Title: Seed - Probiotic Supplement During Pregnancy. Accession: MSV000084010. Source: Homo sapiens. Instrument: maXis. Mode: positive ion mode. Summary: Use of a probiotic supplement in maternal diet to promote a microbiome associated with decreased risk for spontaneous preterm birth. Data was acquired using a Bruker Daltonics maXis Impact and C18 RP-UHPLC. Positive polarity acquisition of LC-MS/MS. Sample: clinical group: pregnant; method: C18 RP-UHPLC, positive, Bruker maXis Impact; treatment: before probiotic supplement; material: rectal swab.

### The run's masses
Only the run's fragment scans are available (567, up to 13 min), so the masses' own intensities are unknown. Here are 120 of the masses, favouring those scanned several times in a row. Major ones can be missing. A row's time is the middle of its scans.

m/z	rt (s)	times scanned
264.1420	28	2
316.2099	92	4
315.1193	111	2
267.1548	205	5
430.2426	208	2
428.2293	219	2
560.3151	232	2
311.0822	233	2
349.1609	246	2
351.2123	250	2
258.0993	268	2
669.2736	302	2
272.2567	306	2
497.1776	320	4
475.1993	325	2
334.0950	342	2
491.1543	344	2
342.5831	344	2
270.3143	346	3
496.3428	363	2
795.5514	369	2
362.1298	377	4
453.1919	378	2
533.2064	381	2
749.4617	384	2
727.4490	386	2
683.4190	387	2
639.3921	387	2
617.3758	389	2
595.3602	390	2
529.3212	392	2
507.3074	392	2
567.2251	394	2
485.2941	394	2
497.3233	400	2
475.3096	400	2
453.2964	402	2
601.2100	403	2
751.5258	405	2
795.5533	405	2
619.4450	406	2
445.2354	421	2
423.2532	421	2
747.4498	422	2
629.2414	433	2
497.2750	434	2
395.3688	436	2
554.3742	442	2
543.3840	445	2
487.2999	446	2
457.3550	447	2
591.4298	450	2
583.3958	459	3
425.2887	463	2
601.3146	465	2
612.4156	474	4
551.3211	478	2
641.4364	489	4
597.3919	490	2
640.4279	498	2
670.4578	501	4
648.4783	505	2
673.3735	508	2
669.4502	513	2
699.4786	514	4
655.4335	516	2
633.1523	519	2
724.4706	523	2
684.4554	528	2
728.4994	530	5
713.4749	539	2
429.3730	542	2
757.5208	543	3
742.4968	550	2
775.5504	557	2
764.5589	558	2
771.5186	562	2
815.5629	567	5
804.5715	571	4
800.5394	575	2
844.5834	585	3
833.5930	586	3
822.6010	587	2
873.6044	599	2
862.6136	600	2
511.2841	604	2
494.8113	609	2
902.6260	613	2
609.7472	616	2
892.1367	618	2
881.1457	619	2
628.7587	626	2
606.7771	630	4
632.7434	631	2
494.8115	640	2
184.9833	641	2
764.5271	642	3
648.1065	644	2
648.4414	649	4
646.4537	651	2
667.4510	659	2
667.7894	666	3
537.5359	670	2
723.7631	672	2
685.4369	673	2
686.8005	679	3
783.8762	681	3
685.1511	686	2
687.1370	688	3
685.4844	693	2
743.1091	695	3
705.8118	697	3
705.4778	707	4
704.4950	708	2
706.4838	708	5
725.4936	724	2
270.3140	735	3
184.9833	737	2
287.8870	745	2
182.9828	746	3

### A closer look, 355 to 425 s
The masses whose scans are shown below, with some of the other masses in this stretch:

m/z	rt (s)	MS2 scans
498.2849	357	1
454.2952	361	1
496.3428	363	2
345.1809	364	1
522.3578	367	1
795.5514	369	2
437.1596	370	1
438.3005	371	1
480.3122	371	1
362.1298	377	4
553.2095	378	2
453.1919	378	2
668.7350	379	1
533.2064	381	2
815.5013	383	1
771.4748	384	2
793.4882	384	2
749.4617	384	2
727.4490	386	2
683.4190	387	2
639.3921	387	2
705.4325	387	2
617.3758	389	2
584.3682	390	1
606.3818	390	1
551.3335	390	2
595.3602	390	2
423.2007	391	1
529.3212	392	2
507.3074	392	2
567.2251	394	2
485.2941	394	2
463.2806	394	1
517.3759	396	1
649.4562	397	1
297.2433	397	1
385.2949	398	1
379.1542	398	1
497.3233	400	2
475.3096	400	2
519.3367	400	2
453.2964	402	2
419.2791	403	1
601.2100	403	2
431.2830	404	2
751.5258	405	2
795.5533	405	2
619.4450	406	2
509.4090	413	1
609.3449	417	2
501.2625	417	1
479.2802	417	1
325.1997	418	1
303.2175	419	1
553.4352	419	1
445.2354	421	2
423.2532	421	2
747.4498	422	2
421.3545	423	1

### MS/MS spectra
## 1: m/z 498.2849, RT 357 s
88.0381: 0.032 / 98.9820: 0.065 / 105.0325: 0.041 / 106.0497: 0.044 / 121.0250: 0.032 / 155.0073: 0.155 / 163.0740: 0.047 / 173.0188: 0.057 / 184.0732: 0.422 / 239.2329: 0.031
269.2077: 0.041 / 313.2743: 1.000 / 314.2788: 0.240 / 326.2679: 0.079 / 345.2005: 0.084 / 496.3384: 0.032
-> A weak lead: LPS 16:0, C22H44NO9P, [M+H]+. Confidence 0.68.
Annotated peaks: 105.0325 = C7H5O+ | 106.0497 = C3H8NO3+ | 163.0740 = C10H11O2+ | 184.0732 = C5H15NO4P+ | 313.2743 = C19H37O3+ | 326.2679 = C19H36NO3+ | 345.2005 = C14H34O7P+

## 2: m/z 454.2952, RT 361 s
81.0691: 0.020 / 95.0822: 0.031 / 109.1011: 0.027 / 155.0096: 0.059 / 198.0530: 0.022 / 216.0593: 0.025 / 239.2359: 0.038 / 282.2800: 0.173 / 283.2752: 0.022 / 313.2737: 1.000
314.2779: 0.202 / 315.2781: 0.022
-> Fragments are those of a lysophosphatidylethanolamine. Mass fits LPE 16:0, C21H44NO7P, as [M+H]+. Branching and the place of the chain on the backbone are not determined.
Annotated peaks: 155.0096 = C3H8O5P+ | 282.2800 = C18H36NO+ | 313.2737 = C19H37O3+

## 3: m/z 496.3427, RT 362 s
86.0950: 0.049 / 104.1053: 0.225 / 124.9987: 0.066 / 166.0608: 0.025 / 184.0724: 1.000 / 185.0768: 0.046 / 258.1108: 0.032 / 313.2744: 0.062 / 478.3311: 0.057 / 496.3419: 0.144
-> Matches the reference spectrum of LPC 16:0: C24H50NO7P, ion [M+H]+. Branching and the place of the chain on the backbone are not determined. (lysophosphatidylcholine).
Annotated peaks: 86.0950 = C5H12N+ | 104.1053 = C5H14NO+ | 124.9987 = C2H6O4P+ | 184.0724 = C5H15NO4P+ | 313.2744 = C19H37O3+ | 478.3311 = C24H49NO6P+ | 496.3419 = C24H51NO7P+ (precursor)

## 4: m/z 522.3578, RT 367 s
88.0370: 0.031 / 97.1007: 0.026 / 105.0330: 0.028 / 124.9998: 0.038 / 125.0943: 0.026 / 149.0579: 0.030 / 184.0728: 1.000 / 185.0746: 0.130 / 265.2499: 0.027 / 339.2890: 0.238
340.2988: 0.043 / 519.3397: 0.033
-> Ion formula C26H53NO7P+; adduct and structure open. Confidence 1.00. Likely class: Glycerophospholipids.
Annotated peaks: 184.0728 = C5H15NO4P+ | 339.2890 = C21H39O3+ | 340.2988 = C24H38N+

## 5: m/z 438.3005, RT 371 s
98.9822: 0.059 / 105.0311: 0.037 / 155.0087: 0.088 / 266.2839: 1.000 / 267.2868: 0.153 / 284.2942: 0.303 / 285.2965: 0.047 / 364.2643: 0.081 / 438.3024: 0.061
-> LPE O-16:1, C21H44NO6P, [M+H]+ (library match). Double-bond position and branching are not determined. (ether lysophosphatidylethanolamine).
Annotated peaks: 266.2839 = C18H36N+ | 284.2942 = C18H38NO+ | 364.2643 = C18H39NO4P+ | 438.3024 = C21H45NO6P+ (precursor)

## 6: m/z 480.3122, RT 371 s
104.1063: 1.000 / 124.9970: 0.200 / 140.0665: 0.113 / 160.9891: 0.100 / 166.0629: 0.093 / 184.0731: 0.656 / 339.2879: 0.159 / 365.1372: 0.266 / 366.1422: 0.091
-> Ion formula C23H47NO7P+; adduct and structure open. Confidence 1.00.
Annotated peaks: 104.1063 = C5H14NO+ | 166.0629 = C5H13NO3P+ | 184.0731 = C5H15NO4P+ | 339.2879 = C21H39O3+

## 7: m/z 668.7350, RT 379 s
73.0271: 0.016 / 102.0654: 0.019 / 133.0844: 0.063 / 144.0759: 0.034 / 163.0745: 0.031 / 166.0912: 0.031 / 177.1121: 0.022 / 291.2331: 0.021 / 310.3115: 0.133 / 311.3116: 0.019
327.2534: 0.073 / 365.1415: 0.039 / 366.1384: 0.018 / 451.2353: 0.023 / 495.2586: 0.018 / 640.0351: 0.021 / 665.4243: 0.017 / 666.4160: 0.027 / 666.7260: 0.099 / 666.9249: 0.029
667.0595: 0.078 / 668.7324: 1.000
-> Fragments with one fitting formula: 73.0271 C3H5O2+.

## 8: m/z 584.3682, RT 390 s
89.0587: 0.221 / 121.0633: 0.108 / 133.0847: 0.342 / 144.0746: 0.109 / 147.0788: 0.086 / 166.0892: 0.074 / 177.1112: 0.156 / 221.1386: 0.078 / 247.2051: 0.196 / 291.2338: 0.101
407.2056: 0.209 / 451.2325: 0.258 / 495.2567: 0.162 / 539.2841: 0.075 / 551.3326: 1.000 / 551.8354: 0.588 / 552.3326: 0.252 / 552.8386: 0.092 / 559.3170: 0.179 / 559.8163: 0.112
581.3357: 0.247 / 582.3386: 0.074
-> Fragments with one fitting formula: 89.0587 C4H9O2+.

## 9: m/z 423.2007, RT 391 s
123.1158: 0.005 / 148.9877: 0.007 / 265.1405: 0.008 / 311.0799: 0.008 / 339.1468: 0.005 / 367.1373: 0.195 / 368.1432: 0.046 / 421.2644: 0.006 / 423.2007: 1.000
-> C20H32NaO8+; most likely C20H32O8 as [M+Na]+. No structure assigned. Another ion of the same compound would help confirm this. Confidence 0.72.
Annotated peaks: 367.1373 = C16H24NaO8+ | 423.2007 = C20H32NaO8+ (precursor)

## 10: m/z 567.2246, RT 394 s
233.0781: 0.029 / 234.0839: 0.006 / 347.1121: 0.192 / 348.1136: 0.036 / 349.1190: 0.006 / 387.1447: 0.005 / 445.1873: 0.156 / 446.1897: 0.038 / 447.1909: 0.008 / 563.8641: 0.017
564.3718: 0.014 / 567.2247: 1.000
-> Ion formula probably C29H36NaO10+. A better scan would help confirm this. Confidence 0.52.
Annotated peaks: 233.0781 = C11H14NaO4+ | 567.2247 = C29H36NaO10+ (precursor)

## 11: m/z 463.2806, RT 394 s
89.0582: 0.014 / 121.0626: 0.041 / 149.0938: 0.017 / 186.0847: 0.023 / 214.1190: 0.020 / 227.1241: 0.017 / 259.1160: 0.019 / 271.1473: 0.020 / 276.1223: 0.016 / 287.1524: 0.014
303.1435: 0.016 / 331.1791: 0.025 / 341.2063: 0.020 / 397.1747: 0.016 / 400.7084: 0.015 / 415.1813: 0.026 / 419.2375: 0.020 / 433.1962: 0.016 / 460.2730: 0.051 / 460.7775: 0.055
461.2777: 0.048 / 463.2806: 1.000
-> Ion formula probably C23H44O7P+. Another ion of the same compound would help confirm this.

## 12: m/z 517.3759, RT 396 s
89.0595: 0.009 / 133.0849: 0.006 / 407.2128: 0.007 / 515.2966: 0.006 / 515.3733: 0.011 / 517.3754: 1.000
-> Ion formula probably C26H54NaO8+. Another ion of the same compound would help confirm this.

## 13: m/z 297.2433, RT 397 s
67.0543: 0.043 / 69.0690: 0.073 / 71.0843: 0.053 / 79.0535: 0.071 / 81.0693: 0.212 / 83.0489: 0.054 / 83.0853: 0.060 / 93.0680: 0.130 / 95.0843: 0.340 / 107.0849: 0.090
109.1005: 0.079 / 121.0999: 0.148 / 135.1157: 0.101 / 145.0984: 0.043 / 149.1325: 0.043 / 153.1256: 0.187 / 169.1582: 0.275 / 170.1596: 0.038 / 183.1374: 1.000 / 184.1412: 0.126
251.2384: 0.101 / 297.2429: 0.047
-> Ion formula probably C18H33O3+. Confidence 0.90.
Annotated peaks: 67.0543 = C5H7+ | 69.0690 = C5H9+ | 71.0843 = C5H11+ | 79.0535 = C6H7+ | 81.0693 = C6H9+ | 83.0489 = C5H7O+ | 83.0853 = C6H11+ | 95.0843 = C7H11+ | 107.0849 = C8H11+ | 109.1005 = C8H13+ | 121.0999 = C9H13+ | 135.1157 = C10H15+ | 149.1325 = C11H17+ | 169.1582 = C11H21O+ | 183.1374 = C11H19O2+ | 251.2384 = C17H31O+ | 297.2429 = C18H33O3+ (precursor)

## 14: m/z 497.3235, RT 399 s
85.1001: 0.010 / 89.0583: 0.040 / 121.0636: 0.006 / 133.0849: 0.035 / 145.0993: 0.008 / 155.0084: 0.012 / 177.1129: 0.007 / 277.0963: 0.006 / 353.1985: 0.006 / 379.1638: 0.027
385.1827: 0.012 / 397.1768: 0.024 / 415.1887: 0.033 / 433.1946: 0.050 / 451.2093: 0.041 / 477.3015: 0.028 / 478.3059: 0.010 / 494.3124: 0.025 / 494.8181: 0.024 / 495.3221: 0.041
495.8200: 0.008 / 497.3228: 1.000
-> Fragments with one fitting formula: 89.0583 C4H9O2+, 85.1001 C6H13+.

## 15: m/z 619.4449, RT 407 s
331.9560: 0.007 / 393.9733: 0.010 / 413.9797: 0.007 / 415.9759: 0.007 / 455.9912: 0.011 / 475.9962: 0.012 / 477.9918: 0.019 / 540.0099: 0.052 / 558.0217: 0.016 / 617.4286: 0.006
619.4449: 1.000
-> Ion formula probably C31H64NaO10+. Another ion of the same compound would help confirm this.

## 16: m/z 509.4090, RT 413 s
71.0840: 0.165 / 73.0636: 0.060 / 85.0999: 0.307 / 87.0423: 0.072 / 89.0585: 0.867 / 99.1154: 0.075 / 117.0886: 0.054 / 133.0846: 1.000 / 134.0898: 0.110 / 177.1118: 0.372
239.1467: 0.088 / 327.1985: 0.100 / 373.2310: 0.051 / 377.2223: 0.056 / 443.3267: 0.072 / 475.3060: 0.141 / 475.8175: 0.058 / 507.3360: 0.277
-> C27H57O8+; most likely C27H56O8 as [M+H]+. No structure assigned. A better scan would help confirm this. Confidence 0.87.
Possible structures for C27H56O8 [M+H]+ (probability): CCCCCCCCCCCCCOCCOCCOCCOCCOCCOCCOCCO: 0.10 | CC(C)CCCCCCCCCCOCCOCCOCCOCCOCCOCCOCCO: 0.08 | something else: 0.82
Annotated peaks: 71.0840 = C5H11+ | 73.0636 = C4H9O+ | 85.0999 = C6H13+ | 87.0423 = C4H7O2+ | 99.1154 = C7H15+ | 239.1467 = C10H23O6+ | 327.1985 = C14H31O8+

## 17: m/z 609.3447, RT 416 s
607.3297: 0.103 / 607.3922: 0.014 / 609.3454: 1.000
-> Ion formula probably C34H50NaO8+. A better scan would help confirm this.

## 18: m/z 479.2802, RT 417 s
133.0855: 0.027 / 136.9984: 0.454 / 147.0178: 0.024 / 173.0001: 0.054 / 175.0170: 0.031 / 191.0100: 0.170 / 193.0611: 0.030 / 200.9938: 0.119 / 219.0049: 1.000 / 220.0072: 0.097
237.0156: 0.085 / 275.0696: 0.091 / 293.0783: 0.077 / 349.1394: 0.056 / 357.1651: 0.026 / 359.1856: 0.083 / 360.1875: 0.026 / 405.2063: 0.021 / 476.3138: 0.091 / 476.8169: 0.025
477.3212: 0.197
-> Ranked ion formulas (unconfirmed): C23H44O8P+ 0.22.

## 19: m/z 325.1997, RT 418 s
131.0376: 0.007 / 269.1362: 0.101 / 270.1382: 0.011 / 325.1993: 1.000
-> [M+Na]+ of C16H30O5; best candidate, uncertain: dibutyl 2-butoxybutanedioate, CCCCOC(=O)CC(OCCCC)C(=O)OCCCC. Another ion of the same compound would help confirm this. Confidence 0.54.
Annotated peaks: 269.1362 = C12H22NaO5+ | 325.1993 = C16H30NaO5+ (precursor)

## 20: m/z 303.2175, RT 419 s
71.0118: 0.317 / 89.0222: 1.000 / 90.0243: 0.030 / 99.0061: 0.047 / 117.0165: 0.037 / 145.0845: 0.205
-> Comes out with scan 19, and together they fit one molecule, C16H30O5, as [M+Na]+ there and [M+H]+ here. [M+H]+ of C16H30O5; best candidate, uncertain: dibutyl 2-butoxybutanedioate, CCCCOC(=O)CC(OCCCC)C(=O)OCCCC. Confidence 0.59.
Possible structures for C16H30O5 [M+H]+ (probability): dibutyl 2-butoxybutanedioate, CCCCOC(=O)CC(OCCCC)C(=O)OCCCC: 0.59 | bis(2-methylpropyl) 2-(2-methylpropoxy)butanedioate, CC(C)COC(=O)CC(OCC(C)C)C(=O)OCC(C)C: 0.09 | something else: 0.32
Annotated peaks: 71.0118 = C3H3O2+ | 89.0222 = C3H5O3+ | 99.0061 = C4H3O3+ | 145.0845 = C7H13O3+

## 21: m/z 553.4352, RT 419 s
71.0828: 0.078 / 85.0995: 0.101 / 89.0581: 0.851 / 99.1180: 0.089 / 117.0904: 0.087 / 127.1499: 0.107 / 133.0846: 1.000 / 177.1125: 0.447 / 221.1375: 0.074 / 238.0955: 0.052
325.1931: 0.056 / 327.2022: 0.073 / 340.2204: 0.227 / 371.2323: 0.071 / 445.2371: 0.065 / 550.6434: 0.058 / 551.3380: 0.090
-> C29H61O9+; most likely C29H60O9 as [M+H]+. No structure assigned. Confidence 0.79.
Possible structures for C29H60O9 [M+H]+ (probability): CCCCCCCCCCCC(C)OCCOCCOCCOCCOCCOCCOCCOCCO: 0.14 | CCCCCCCCCCCCCOCCOCCOCCOCCOCCOCCOCCOCCO: 0.11 | something else: 0.75
Annotated peaks: 85.0995 = C6H13+ | 89.0581 = C4H9O2+ | 99.1180 = C7H15+ | 117.0904 = C6H13O2+ | 127.1499 = C9H19+ | 133.0846 = C6H13O3+ | 177.1125 = C8H17O4+ | 221.1375 = C10H21O5+ | 327.2022 = C14H31O8+ | 371.2323 = C16H35O9+

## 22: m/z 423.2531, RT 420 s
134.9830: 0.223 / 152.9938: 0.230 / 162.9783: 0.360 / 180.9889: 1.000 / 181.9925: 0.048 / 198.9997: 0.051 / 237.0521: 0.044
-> [M+H]+ of C20H39O7P; best candidate, uncertain: dibutyl 2-dibutoxyphosphorylbutanedioate, CCCCOC(=O)CC(C(=O)OCCCC)P(=O)(OCCCC)OCCCC. Confidence 0.64. Likely class: Organic phosphonic acids and derivatives.
Possible structures for C20H39O7P [M+H]+ (probability): dibutyl 2-dibutoxyphosphorylbutanedioate, CCCCOC(=O)CC(C(=O)OCCCC)P(=O)(OCCCC)OCCCC: 0.64 | something else: 0.36
Annotated peaks: 134.9830 = C3H4O4P+ | 152.9938 = C3H6O5P+ | 162.9783 = C4H4O5P+ | 180.9889 = C4H6O6P+ | 198.9997 = C4H8O7P+ | 237.0521 = C8H14O6P+

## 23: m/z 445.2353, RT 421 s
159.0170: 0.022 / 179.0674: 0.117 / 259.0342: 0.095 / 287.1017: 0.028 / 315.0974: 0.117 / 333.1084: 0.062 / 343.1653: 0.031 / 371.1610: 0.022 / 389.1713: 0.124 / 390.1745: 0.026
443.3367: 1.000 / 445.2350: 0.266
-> Comes out with scan 22, and the two masses fit one molecule, C20H39O7P, as [M+H]+ there and [M+Na]+ here. So this ion is probably C20H39NaO7P+.

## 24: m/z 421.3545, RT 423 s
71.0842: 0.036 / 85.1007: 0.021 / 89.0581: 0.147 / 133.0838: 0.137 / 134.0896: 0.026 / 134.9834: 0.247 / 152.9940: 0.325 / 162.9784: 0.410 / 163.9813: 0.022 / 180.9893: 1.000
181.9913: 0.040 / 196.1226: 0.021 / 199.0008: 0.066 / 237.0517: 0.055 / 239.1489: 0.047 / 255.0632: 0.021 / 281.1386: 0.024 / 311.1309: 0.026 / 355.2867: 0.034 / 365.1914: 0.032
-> Ion formula probably C23H49O6+. Much of the strong signal is not assigned to this ion.

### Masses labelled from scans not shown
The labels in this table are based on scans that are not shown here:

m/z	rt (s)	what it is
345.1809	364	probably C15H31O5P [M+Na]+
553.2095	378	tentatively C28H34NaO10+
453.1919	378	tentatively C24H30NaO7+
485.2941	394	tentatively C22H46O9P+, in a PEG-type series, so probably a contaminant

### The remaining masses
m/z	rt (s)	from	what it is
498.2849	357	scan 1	tentatively LPS 16:0, C22H44NO9P [M+H]+
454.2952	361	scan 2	LPE 16:0, C21H44NO7P [M+H]+
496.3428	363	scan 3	putatively LPC 16:0, C24H50NO7P [M+H]+
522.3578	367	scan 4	C26H53NO7P+
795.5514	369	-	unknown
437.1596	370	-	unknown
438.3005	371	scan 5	putatively LPE O-16:1, C21H44NO6P [M+H]+
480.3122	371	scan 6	C23H47NO7P+
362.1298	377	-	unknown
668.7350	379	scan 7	unknown
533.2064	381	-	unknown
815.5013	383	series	probably a PEG-type polymer or detergent, in a series with steps of C2H4O
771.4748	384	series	probably a PEG-type polymer or detergent, in a series with steps of C2H4O
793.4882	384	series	probably a PEG-type polymer or detergent, in a series with steps of C2H4O
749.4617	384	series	probably a PEG-type polymer or detergent, in a series with steps of C2H4O
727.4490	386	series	probably a PEG-type polymer or detergent, in a series with steps of C2H4O
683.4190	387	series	probably a PEG-type polymer or detergent, in a series with steps of C2H4O
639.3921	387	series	probably a PEG-type polymer or detergent, in a series with steps of C2H4O
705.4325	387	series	probably a PEG-type polymer or detergent, in a series with steps of C2H4O
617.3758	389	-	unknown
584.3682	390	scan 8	unknown
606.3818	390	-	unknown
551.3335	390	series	probably a PEG-type polymer or detergent, in a series with steps of C2H4O
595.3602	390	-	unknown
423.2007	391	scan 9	probably C20H32O8 [M+Na]+
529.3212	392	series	probably a PEG-type polymer or detergent, in a series with steps of C2H4O
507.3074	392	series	probably a PEG-type polymer or detergent, in a series with steps of C2H4O
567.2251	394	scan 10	tentatively C29H36NaO10+
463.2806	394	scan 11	tentatively C23H44O7P+, in a PEG-type series, so probably a contaminant
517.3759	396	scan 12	tentatively C26H54NaO8+
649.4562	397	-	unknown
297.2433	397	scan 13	tentatively C18H33O3+
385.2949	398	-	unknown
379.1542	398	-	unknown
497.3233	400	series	probably a PEG-type polymer or detergent, in a series with steps of C2H4O
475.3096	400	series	probably a PEG-type polymer or detergent, in a series with steps of C2H4O
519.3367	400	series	probably a PEG-type polymer or detergent, in a series with steps of C2H4O
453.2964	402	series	probably a PEG-type polymer or detergent, in a series with steps of C2H4O
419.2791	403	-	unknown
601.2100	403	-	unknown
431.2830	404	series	probably a PEG-type polymer or detergent, in a series with steps of C2H4O
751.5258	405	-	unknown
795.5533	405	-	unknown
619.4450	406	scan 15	tentatively C31H64NaO10+
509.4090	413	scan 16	probably C27H56O8 [M+H]+
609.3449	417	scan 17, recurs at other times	tentatively C34H50NaO8+ (perhaps background, or a peak's tail)
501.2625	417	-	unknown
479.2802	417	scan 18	unknown
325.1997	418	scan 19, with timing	probably [M+Na]+ of the molecule that gives 303.2175 (tentatively dibutyl 2-butoxybutanedioate), usually a lab contaminant
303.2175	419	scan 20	tentatively dibutyl 2-butoxybutanedioate, C16H30O5 [M+H]+, usually a lab contaminant
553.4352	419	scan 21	probably C29H60O9 [M+H]+
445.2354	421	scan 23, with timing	probably [M+Na]+ of the molecule that gives 423.2532 (tentatively dibutyl 2-dibutoxyphosphorylbutanedioate), usually a lab contaminant
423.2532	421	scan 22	tentatively dibutyl 2-dibutoxyphosphorylbutanedioate, C20H39O7P [M+H]+, usually a lab contaminant
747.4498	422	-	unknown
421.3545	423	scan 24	tentatively C23H49O6+ (the spectrum may be mixed)

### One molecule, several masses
- At 419 s, 2 masses probably come from one molecule, tentatively dibutyl 2-butoxybutanedioate (C16H30O5), usually a lab contaminant: 303.2175 [M+H]+ and 325.1997 [M+Na]+.
- At 421 s, 2 masses probably come from one molecule, tentatively dibutyl 2-dibutoxyphosphorylbutanedioate (C20H39O7P), usually a lab contaminant: 423.2532 [M+H]+ and 445.2354 [M+Na]+.